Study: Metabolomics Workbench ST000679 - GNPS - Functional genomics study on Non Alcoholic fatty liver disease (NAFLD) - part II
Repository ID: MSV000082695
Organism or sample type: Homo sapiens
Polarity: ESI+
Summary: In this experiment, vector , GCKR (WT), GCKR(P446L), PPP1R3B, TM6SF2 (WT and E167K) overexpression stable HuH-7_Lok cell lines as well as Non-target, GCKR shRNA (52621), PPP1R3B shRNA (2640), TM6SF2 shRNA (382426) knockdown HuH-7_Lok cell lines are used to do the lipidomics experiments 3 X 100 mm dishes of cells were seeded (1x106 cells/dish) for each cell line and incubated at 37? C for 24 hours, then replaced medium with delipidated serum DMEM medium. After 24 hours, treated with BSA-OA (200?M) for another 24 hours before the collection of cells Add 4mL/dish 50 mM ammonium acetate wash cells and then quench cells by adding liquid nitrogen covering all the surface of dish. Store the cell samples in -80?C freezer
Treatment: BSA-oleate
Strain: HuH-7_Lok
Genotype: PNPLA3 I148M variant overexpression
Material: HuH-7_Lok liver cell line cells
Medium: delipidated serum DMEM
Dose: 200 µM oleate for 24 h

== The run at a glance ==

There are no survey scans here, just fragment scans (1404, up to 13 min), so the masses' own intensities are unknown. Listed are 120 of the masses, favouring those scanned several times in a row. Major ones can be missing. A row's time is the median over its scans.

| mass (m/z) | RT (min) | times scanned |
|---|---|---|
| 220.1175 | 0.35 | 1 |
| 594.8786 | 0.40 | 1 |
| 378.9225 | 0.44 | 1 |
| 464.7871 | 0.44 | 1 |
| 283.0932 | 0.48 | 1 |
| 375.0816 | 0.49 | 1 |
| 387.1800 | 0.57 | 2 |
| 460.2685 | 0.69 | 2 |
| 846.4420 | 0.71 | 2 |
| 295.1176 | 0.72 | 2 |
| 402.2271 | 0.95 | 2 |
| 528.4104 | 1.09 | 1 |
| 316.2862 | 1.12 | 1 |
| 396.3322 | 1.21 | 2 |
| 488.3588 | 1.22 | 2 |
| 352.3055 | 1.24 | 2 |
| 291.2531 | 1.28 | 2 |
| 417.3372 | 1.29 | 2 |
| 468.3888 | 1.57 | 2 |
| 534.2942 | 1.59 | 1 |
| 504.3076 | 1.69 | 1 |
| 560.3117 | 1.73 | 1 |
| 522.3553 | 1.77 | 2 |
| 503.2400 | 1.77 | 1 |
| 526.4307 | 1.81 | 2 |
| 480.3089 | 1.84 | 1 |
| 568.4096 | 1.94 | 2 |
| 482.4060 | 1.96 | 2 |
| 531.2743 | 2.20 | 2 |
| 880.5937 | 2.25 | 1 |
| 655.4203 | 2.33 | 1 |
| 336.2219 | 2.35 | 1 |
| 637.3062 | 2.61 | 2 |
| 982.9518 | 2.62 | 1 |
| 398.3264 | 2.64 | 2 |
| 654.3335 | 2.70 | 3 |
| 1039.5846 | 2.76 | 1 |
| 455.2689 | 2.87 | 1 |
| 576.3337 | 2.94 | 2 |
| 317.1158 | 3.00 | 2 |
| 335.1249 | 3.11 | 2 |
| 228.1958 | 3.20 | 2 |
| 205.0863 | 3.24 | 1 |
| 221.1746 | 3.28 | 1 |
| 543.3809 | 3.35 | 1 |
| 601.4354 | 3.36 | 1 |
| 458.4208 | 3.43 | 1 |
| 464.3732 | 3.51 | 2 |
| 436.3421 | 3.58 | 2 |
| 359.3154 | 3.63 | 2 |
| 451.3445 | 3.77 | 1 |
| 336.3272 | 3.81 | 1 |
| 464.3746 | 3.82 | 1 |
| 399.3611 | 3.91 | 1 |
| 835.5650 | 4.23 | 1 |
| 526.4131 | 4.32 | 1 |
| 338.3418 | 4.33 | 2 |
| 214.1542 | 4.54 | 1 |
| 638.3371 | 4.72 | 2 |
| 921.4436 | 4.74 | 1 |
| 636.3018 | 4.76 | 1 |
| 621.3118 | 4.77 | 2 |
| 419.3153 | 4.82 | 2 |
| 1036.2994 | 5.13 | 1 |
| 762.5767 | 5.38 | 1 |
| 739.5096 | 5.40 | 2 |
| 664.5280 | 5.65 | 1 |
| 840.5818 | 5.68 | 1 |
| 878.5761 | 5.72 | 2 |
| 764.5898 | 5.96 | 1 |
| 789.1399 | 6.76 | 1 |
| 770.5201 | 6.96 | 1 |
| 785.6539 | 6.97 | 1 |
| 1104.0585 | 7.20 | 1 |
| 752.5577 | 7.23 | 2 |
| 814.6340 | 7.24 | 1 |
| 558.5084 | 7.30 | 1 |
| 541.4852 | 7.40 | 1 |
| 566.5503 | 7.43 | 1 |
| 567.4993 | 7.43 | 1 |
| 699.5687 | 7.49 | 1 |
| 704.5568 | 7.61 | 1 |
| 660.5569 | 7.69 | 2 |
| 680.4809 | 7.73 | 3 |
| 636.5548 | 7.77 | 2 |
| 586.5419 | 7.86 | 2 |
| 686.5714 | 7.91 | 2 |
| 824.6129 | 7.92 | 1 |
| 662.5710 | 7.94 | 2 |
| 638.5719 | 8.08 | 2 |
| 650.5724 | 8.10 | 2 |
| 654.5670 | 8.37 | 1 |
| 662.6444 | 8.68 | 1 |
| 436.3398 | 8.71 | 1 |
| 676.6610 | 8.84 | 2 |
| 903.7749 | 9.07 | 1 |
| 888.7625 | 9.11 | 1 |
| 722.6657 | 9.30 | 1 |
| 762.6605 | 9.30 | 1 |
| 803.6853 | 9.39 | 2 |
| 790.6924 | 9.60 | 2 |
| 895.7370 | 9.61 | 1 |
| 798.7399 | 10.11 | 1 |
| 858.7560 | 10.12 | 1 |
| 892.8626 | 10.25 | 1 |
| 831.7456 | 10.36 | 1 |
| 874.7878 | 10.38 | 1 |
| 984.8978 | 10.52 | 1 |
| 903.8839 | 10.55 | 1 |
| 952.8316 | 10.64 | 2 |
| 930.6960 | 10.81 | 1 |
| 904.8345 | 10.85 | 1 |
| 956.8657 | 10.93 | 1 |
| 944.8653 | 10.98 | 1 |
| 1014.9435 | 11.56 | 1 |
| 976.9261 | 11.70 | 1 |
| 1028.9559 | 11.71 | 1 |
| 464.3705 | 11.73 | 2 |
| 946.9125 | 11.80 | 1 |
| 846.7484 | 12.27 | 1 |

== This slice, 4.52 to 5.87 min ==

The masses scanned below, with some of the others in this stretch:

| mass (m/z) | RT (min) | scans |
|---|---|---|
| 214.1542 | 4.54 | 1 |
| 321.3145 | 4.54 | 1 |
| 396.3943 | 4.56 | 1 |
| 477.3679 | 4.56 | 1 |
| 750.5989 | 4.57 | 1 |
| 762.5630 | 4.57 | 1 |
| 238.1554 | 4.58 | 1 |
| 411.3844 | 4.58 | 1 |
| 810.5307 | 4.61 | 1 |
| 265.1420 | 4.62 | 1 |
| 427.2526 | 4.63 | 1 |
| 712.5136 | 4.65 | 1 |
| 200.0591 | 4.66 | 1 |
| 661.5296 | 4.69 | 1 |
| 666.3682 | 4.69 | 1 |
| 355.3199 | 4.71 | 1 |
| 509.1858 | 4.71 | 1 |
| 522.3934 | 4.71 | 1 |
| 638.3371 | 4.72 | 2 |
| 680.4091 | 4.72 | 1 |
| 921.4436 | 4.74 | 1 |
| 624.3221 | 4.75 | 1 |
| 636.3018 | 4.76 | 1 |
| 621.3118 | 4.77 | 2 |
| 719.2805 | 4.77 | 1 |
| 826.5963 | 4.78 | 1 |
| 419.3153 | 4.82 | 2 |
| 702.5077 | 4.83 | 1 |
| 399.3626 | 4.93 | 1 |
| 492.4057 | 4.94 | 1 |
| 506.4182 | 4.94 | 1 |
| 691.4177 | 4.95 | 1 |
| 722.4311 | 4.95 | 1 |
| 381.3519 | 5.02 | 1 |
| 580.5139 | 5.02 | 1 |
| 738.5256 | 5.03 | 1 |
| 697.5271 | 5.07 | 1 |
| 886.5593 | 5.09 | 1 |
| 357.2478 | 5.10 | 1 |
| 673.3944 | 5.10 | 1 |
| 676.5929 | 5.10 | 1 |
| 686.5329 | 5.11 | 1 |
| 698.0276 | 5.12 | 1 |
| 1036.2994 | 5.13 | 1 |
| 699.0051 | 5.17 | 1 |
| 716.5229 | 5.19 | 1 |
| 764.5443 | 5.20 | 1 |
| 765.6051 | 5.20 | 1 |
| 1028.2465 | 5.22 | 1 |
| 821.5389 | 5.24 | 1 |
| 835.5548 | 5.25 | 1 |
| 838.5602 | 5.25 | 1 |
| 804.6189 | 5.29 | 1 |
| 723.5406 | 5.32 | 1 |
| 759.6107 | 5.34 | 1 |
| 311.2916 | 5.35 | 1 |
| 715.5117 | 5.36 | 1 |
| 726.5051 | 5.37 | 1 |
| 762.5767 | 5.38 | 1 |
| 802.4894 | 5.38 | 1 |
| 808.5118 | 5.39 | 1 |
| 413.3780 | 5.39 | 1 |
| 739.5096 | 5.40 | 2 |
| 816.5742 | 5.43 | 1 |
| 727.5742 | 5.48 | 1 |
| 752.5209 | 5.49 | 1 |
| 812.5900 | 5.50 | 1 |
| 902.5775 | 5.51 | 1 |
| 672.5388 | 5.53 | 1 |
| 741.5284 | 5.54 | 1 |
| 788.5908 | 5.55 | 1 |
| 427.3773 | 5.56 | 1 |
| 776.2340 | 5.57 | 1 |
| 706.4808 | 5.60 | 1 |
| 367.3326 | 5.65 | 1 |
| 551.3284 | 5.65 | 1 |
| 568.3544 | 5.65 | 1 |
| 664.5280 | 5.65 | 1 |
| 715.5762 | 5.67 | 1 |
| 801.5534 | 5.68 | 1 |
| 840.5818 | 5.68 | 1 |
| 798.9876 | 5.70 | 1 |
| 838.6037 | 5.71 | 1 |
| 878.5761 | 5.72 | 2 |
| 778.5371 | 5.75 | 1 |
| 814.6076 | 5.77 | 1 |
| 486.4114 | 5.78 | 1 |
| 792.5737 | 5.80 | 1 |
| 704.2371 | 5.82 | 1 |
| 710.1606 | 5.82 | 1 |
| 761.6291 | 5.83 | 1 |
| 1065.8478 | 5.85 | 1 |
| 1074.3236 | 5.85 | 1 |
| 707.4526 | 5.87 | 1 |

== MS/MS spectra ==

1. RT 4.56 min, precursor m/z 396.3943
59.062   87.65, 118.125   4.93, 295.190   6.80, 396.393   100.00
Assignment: Best ion formula, uncertain: C24H50N3O+. This ion alone may not settle the call.

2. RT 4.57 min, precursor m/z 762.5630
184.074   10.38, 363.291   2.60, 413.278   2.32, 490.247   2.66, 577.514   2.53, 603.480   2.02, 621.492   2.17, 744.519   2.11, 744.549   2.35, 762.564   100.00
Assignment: Ion C41H81NO9P+, likely [M+H]+ of C41H80NO9P; structure open.
Fragment ions:
762.564 C41H81NO9P+ precursor
744.549 C41H79NO8P+ loss of H2O
413.278 C22H39NO6+•
184.074 C5H15NO4P+

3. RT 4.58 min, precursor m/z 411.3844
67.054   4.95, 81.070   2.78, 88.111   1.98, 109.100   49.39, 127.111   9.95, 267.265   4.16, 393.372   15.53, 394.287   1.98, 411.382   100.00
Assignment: Ion formula C26H51O3+; adduct and structure open.
Fragment ions:
411.382 C26H51O3+ precursor
393.372 C26H49O2+ loss of H2O
127.111 C8H15O+
109.100 C8H13+
81.070 C6H9+
67.054 C5H7+

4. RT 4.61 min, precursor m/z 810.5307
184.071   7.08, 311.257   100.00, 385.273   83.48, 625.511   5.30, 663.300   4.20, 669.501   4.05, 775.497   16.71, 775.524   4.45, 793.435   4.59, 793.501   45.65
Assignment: Ion C44H77NO10P+, likely [M+NH4]+ of C44H73O10P; structure open.
Fragment ions:
793.501 C44H74O10P+ loss of NH3
669.501 C42H70O4P+ loss of C2H7NO6
311.257 C19H35O3+

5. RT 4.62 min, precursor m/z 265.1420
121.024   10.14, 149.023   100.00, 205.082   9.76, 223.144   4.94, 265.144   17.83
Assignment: Tentatively CCCCOC(=O)c1ccccc1C(=O)OCCC or a related isomer (C15H20O4, [M+H]+). Likely class: Benzene and substituted derivatives.
Fragment ions:
265.144 C15H21O4+ precursor
149.023 C8H5O3+ loss of C7H16O
Candidates for C15H20O4 [M+H]+, with the chance of each:
CCCCOC(=O)c1ccccc1C(=O)OCCC (0.26)
other (0.74)

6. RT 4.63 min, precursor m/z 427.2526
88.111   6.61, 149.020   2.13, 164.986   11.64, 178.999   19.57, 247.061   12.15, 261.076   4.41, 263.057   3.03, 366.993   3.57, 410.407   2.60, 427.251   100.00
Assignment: Low-mass fragments fit 88.111 C5H14N+.

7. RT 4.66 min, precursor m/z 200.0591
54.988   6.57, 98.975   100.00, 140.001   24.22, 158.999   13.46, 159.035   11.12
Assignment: Probably not a sample metabolite as such: calcium adduct ion, CaC7H14NO3+.

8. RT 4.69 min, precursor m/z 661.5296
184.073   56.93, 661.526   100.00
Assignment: Ion C36H74N2O6P+, likely [M+H]+ of C36H73N2O6P; structure open. Likely class: Sphingolipids.
Fragment ions:
661.526 C36H74N2O6P+ precursor
184.073 C5H15NO4P+

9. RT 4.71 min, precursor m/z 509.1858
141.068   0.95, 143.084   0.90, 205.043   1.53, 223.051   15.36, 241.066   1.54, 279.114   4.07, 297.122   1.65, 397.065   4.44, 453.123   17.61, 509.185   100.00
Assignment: Reads as metal adduct ion.

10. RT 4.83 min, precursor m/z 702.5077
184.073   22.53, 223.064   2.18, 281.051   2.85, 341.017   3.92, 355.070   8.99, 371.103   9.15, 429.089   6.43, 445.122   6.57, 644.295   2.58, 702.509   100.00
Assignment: PC 30:2, C38H72NO8P, [M+H]+; phosphatidylcholine by its class-specific fragments. Only the total of carbons and double bonds is known.
Fragment ions:
702.509 C38H73NO8P+ precursor
184.073 C5H15NO4P+

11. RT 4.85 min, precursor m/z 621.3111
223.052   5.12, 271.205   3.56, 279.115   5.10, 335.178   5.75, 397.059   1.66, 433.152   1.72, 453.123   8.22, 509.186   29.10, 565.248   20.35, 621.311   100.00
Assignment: Ion C33H51O7P2+, likely [M+H]+ of C33H50O7P2; structure open.
Fragment ions:
621.311 C33H51O7P2+ precursor
565.248 C29H43O7P2+ loss of C4H8
509.186 C25H35O7P2+ loss of C8H16
453.123 C21H27O7P2+ loss of C12H24
433.152 C19H31O7P2+ loss of C14H20
397.059 C17H19O7P2+
279.115 C15H20O3P+
271.205 C19H27O+
223.052 C11H12O3P+

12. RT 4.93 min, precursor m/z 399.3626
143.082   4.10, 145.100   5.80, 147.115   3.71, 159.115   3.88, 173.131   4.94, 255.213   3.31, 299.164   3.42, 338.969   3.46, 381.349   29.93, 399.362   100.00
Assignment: Ion formula C28H47O+; adduct and structure open.
Fragment ions:
399.362 C28H47O+ precursor
381.349 C28H45+ loss of H2O
145.100 C11H13+
Candidates for C28H46O [M+H]+, with the chance of each:
Dihydrotachysterol, CC1CCC(O)CC1=CC=C1CCCC2(C)C1CCC2C(C)C=CC(C)C(C)C (0.26)
19-methyl-9,10-seco-5,7,10(19)-cholestatrien-3-ol, CC=C1CCC(O)CC1=CC=C1CCCC2(C)C1CCC2C(C)CCCC(C)C (0.10)
episterol, C=C(CCC(C)C1CCC2C3=CCC4CC(O)CCC4(C)C3CCC21C)C(C)C (0.09)
fecosterol, C=C(CCC(C)C1CCC2C3=C(CCC21C)C1(C)CCC(O)CC1CC3)C(C)C (0.07)
other (0.48)

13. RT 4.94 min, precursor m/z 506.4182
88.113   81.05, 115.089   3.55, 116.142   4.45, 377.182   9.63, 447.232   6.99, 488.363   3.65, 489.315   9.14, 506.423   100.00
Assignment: Low-mass fragments fit 116.142 C7H18N+, 88.113 C5H14N+. Ranked ion formulas (unconfirmed): C31H56NO4+ 0.15.

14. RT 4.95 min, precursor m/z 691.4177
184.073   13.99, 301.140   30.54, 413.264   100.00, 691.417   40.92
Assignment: Best ion formula, uncertain: C40H60NaO8+. A better scan would help confirm this.
Fragment ions:
691.417 C40H60NaO8+ precursor
413.264 C24H38NaO4+
301.140 C16H22NaO4+

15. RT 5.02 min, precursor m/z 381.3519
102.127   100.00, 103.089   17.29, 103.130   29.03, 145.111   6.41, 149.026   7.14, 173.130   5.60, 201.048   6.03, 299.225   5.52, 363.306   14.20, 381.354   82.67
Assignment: Best ion formula, uncertain: C28H45+. This ion alone may not settle the call.

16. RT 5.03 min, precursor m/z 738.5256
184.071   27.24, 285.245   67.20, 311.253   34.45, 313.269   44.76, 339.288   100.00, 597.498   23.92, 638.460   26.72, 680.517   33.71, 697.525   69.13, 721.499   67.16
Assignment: Best ion formula, uncertain: C38H77NO10P+. A better scan would help confirm this.
Fragment ions:
721.499 C38H74O10P+ loss of NH3
597.498 C36H70O4P+ loss of C2H7NO6
339.288 C21H39O3+
285.245 C20H31N+•

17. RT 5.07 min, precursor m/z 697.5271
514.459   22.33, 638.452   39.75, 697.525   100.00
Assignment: Lipid SM 32:1;O2 (C37H75N2O6P, [M+Na]+); chains and positions are not fixed.
Fragment ions:
697.525 C37H75N2NaO6P+ precursor
638.452 C34H66NNaO6P+ loss of C3H9N

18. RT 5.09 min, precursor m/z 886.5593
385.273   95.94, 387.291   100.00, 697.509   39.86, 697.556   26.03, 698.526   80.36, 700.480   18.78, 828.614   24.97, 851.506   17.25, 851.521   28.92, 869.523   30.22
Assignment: Ion formula C50H81NO10P+; adduct and structure open. Likely class: Glycerophospholipids.
Fragment ions:
851.521 C50H76O9P+ loss of H2O + NH3
698.526 C43H73NO4P+ loss of C7H8O6

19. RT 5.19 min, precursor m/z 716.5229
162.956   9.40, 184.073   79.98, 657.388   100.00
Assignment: Best ion formula, uncertain: C39H75NO8P+.

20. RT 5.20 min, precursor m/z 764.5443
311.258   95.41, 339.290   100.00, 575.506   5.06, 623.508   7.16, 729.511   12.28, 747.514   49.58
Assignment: Best ion formula, uncertain: C40H79NO10P+.
Fragment ions:
747.514 C40H76O10P+ loss of NH3
729.511 C40H74O9P+ loss of H2O + NH3
575.506 C37H67O4+
339.290 C21H39O3+
311.258 C19H35O3+

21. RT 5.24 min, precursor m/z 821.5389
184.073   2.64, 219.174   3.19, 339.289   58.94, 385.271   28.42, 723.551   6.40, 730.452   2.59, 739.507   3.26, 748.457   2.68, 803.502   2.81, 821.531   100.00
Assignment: Best ion formula, uncertain: C46H78O10P+.
Fragment ions:
821.531 C46H78O10P+ precursor
739.507 C45H72O6P+
723.551 C46H75O6+ loss of H3PO4
385.271 C18H42O6P+
339.289 C21H39O3+
219.174 C15H23O+

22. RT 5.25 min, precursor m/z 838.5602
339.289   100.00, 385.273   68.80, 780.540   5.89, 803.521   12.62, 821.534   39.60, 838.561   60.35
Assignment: Best ion formula, uncertain: C46H81NO10P+.
Fragment ions:
838.561 C46H81NO10P+ precursor
821.534 C46H78O10P+ loss of NH3
803.521 C46H76O9P+ loss of H2O + NH3
339.289 C21H39O3+

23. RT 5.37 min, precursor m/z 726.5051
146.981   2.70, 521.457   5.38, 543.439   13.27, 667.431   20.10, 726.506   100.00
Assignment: Lipid PC 30:1 (C38H74NO8P, [M+Na]+); chains and positions are not fixed.
Fragment ions:
726.506 C38H74NNaO8P+ precursor
667.431 C35H65NaO8P+ loss of C3H9N
146.981 C2H5NaO4P+

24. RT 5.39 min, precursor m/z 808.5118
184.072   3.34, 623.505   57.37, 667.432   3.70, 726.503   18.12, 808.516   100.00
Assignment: Lipid: PS 38:6 (C44H74NO10P, [M+H]+).
Fragment ions:
808.516 C44H75NO10P+ precursor
726.503 C40H73NO8P+ loss of C4H2O2
667.432 C37H64O8P+ loss of C7H11NO2

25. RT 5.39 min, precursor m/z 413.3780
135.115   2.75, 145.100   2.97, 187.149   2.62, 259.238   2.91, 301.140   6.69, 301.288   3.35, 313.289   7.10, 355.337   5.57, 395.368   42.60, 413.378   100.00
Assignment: Ion formula C29H49O+; adduct and structure open.
Fragment ions:
413.378 C29H49O+ precursor
395.368 C29H47+ loss of H2O
355.337 C26H43+ loss of C3H6O
313.289 C23H37+ loss of C6H12O
301.288 C22H37+ loss of C7H12O
187.149 C14H19+
145.100 C11H13+
Candidates for C29H48O [M+H]+, with the chance of each:
CC(C)CCCC(C)C1CCC2C3=CC=C4C(C)(C)C(O)CCC4(C)C3CCC21C (0.23)
CC(=O)C1CCC2(C)C(=CCC3C2CCC2(C)C(C(C)CCCC(C)C)CCC32)C1 (0.07)
CC(C)CCCC(C)C1CCC2C3=C(CCC21C)C1(C)C(C)CC(=O)C(C)C1CC3 (0.04)
other (0.66)

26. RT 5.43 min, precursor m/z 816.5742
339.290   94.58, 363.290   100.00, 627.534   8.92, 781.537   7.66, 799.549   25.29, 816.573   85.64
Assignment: Ion C44H83NO10P+, likely [M+NH4]+ of C44H79O10P; structure open.
Fragment ions:
816.573 C44H83NO10P+ precursor
799.549 C44H80O10P+ loss of NH3
781.537 C44H78O9P+ loss of H2O + NH3
627.534 C41H71O4+
363.290 C23H39O3+
339.290 C21H39O3+

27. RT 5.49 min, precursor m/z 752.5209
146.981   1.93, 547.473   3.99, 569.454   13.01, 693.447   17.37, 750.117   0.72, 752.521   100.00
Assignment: Ion C40H76NNaO8P+, likely [M+Na]+ of C40H76NO8P; structure open.
Fragment ions:
752.521 C40H76NNaO8P+ precursor
693.447 C37H67NaO8P+ loss of C3H9N
146.981 C2H5NaO4P+

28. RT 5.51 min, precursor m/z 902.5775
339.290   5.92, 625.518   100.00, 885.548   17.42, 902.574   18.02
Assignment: Ion C47H85NO13P+, likely [M+NH4]+ of C47H81O13P; structure open.
Fragment ions:
902.574 C47H85NO13P+ precursor
885.548 C47H82O13P+ loss of NH3
339.290 C21H39O3+

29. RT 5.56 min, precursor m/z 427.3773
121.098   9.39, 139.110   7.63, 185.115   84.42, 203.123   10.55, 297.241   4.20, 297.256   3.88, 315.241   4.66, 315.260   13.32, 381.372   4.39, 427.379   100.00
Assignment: Best ion formula, uncertain: C26H51O4+. A better scan would help confirm this.

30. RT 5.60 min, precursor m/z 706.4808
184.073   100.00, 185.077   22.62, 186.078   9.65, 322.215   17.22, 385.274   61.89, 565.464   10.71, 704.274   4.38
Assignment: Ion formula C40H69NO7P+; adduct and structure open. Likely class: Glycerophospholipids.
Fragment ions:
565.464 C38H61O3+ loss of C2H8NO4P
184.073 C5H15NO4P+

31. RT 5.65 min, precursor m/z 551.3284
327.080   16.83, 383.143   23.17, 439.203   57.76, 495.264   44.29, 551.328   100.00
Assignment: Tentatively bis(2,4-ditert-butylphenyl) phenyl phosphate, CC(C)(C)c1ccc(OP(=O)(Oc2ccccc2)Oc2ccc(C(C)(C)C)cc2C(C)(C)C)c(C(C)(C)C)c1 (C34H47O4P, [M+H]+).
Fragment ions:
551.328 C34H48O4P+ precursor
495.264 C30H40O4P+ loss of C4H8
439.203 C26H32O4P+ loss of C8H16
327.080 C18H16O4P+
Candidates for C34H47O4P [M+H]+, with the chance of each:
bis(2,4-ditert-butylphenyl) phenyl phosphate, CC(C)(C)c1ccc(OP(=O)(Oc2ccccc2)Oc2ccc(C(C)(C)C)cc2C(C)(C)C)c(C(C)(C)C)c1 (0.55)
other (0.45)

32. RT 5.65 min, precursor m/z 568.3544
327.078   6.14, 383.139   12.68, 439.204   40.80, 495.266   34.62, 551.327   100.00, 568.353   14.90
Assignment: Elutes with scan 31, and the two masses fit one molecule, C34H47O4P, as [M+H]+ there and [M+NH4]+ here. So this ion is probably C34H51NO4P+.
Fragment ions:
568.353 C34H51NO4P+ precursor
551.327 C34H48O4P+ loss of NH3
495.266 C30H40O4P+ loss of C4H11N
439.204 C26H32O4P+ loss of C8H19N
383.139 C22H24O4P+ loss of C12H27N
327.078 C18H16O4P+
Candidates for C34H47O4P [M+NH4]+, with the chance of each:
bis(2,4-ditert-butylphenyl) phenyl phosphate, CC(C)(C)c1ccc(OP(=O)(Oc2ccccc2)Oc2ccc(C(C)(C)C)cc2C(C)(C)C)c(C(C)(C)C)c1 (0.22)
CC(C)(C)c1ccc(OP(=O)(Oc2ccc(C(C)(C)C)cc2)Oc2ccc(C(C)(C)C)cc2C(C)(C)C)cc1 (in silico) (0.12)
other (0.66)

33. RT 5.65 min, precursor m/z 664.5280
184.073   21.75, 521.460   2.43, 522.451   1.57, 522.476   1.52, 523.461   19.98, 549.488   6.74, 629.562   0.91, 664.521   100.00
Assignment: Lipid: PC O-28:0 (C36H74NO7P, [M+H]+). Only the total of carbons and double bonds is known.
Fragment ions:
664.521 C36H75NO7P+ precursor
549.488 C35H65O4+
521.460 C33H61O4+
184.073 C5H15NO4P+

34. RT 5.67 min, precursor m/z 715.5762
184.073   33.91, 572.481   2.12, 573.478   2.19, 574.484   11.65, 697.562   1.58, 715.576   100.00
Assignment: Fragments are those of a sphingomyelin. Mass fits SM 35:2;O2, C40H79N2O6P, as [M+H]+. Sum composition; the individual chains are not resolved.
Fragment ions:
715.576 C40H80N2O6P+ precursor
697.562 C40H78N2O5P+ loss of H2O
572.481 C33H67NO4P+ loss of C7H13NO2
184.073 C5H15NO4P+

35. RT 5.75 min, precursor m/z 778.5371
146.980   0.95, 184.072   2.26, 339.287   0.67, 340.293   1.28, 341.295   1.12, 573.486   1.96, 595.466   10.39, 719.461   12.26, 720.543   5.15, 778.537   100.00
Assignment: Likely the lipid PC 36:6 (C44H76NO8P, [M+H]+).
Fragment ions:
778.537 C44H77NO8P+ precursor
719.461 C41H68O8P+ loss of C3H9N
573.486 C37H65O4+
339.287 C21H39O3+
184.072 C5H15NO4P+

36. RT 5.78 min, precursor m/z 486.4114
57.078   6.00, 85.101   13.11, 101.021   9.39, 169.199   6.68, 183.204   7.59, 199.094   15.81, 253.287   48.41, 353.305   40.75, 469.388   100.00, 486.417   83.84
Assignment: Ion C28H56NO5+, likely [M+NH4]+ of C28H52O5; structure open.
Fragment ions:
486.417 C28H56NO5+ precursor
469.388 C28H53O5+ loss of NH3
353.305 C22H41O3+ loss of C6H15NO2
253.287 C18H37+
85.101 C6H13+

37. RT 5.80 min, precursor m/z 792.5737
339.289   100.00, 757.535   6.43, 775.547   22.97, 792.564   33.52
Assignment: Ion C42H83NO10P+, likely [M+NH4]+ of C42H79O10P; structure open. Likely class: Glycerophospholipids.
Fragment ions:
775.547 C42H80O10P+ loss of NH3
757.535 C42H78O9P+ loss of H2O + NH3
339.289 C21H39O3+

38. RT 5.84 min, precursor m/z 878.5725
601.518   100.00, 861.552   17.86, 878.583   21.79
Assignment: PI 36:3, C45H81O13P, [M+NH4]+; phosphatidylinositol by its class-specific fragments. Sum composition; the individual chains are not resolved.
Fragment ions:
878.583 C45H85NO13P+ precursor
861.552 C45H82O13P+ loss of NH3
601.518 C39H69O4+

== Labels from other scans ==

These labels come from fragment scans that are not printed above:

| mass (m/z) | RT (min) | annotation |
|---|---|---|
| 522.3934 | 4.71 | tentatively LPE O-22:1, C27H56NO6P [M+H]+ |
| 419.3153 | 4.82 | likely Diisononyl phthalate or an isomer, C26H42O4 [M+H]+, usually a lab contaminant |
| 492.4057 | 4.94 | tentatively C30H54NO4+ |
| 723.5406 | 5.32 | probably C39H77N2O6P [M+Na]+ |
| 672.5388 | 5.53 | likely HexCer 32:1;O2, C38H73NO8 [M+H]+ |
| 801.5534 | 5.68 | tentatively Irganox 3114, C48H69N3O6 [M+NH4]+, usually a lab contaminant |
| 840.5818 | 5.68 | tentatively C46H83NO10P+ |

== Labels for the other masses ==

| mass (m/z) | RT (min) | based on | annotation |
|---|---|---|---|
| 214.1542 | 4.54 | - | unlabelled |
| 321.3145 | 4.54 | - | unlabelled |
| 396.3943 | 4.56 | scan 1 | tentatively C24H50N3O+ |
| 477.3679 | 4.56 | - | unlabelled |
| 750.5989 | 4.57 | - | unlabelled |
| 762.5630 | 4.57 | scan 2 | probably C41H80NO9P [M+H]+ |
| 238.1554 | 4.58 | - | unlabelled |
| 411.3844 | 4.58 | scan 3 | C26H51O3+ |
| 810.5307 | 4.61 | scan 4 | probably C44H73O10P [M+NH4]+ |
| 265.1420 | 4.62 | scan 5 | tentatively CCCCOC(=O)c1ccccc1C(=O)OCCC or an isomer, C15H20O4 [M+H]+, usually a lab contaminant |
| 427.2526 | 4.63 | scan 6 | unlabelled |
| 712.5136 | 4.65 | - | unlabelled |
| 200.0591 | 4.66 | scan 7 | probably a calcium adduct ion |
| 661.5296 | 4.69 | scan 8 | probably C36H73N2O6P [M+H]+ |
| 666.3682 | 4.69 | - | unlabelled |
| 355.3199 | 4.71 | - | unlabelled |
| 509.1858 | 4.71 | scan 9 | probably a metal adduct ion |
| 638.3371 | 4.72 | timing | probably [M+NH4]+ of the molecule that gives 621.3118 (C33H50O7P2) |
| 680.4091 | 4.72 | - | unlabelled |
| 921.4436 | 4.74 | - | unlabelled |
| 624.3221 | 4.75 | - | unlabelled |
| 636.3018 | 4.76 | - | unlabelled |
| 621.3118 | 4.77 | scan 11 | probably C33H50O7P2 [M+H]+ |
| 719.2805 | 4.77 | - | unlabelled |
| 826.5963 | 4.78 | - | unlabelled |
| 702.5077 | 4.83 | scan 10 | PC 30:2, C38H72NO8P [M+H]+ |
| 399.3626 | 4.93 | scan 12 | C28H47O+ |
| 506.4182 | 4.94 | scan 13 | unlabelled |
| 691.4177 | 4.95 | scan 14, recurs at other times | tentatively C40H60NaO8+ (perhaps background, or a peak's tail) |
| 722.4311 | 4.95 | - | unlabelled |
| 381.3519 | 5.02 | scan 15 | tentatively C28H45+ |
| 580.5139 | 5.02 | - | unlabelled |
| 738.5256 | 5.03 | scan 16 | tentatively C38H77NO10P+ |
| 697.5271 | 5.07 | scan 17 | SM 32:1;O2, C37H75N2O6P [M+Na]+ |
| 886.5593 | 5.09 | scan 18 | C50H81NO10P+ |
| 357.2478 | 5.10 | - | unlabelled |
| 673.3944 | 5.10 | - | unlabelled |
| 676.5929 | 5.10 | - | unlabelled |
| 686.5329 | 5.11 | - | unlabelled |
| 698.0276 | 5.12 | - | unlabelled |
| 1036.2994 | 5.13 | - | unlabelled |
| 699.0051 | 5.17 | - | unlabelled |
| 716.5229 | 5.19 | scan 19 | tentatively C39H75NO8P+ |
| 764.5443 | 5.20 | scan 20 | tentatively C40H79NO10P+ |
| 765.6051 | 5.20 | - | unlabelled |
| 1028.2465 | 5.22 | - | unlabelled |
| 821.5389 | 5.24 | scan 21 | tentatively C46H78O10P+ |
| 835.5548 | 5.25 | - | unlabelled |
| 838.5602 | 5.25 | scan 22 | tentatively C46H81NO10P+ |
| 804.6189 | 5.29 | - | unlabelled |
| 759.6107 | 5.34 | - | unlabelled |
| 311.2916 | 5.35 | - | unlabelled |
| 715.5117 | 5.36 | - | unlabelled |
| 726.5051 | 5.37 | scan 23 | PC 30:1, C38H74NO8P [M+Na]+ |
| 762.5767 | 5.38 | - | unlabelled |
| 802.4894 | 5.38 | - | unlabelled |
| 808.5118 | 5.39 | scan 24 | PS 38:6, C44H74NO10P [M+H]+ |
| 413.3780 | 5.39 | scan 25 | C29H49O+ |
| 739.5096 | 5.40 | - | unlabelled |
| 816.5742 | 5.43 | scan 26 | probably C44H79O10P [M+NH4]+ |
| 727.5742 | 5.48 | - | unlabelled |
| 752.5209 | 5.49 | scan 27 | probably C40H76NO8P [M+Na]+ |
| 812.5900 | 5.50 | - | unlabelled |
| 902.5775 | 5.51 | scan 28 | probably C47H81O13P [M+NH4]+ |
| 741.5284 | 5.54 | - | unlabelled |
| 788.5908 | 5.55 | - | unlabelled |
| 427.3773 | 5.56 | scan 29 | tentatively C26H51O4+ |
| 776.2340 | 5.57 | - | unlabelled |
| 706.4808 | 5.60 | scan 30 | C40H69NO7P+ |
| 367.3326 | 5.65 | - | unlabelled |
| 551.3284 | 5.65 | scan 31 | tentatively bis(2,4-ditert-butylphenyl) phenyl phosphate, C34H47O4P [M+H]+, usually a lab contaminant |
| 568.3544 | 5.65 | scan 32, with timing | probably [M+NH4]+ of the molecule that gives 551.3284 (tentatively bis(2,4-ditert-butylphenyl) phenyl phosphate), usually a lab contaminant |
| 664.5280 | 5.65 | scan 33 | PC O-28:0, C36H74NO7P [M+H]+ |
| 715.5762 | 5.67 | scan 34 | SM 35:2;O2, C40H79N2O6P [M+H]+ |
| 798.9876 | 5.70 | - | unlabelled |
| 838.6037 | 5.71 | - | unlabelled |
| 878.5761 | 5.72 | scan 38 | PI 36:3, C45H81O13P [M+NH4]+ |
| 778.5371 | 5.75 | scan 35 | likely PC 36:6, C44H76NO8P [M+H]+ |
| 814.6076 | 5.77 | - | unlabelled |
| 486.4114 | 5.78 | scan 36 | probably C28H52O5 [M+NH4]+ |
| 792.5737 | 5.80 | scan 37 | probably C42H79O10P [M+NH4]+ |
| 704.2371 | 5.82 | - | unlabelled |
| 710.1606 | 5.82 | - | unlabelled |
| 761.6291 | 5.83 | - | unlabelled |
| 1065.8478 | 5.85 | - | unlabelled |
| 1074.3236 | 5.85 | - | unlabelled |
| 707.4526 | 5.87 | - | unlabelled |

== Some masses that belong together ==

- At 4.77 min, 2 masses probably come from one molecule, C33H50O7P2: 621.3118 [M+H]+ and 638.3371 [M+NH4]+.
- At 5.65 min, 2 masses probably come from one molecule, tentatively bis(2,4-ditert-butylphenyl) phenyl phosphate (C34H47O4P), usually a lab contaminant: 551.3284 [M+H]+ and 568.3544 [M+NH4]+.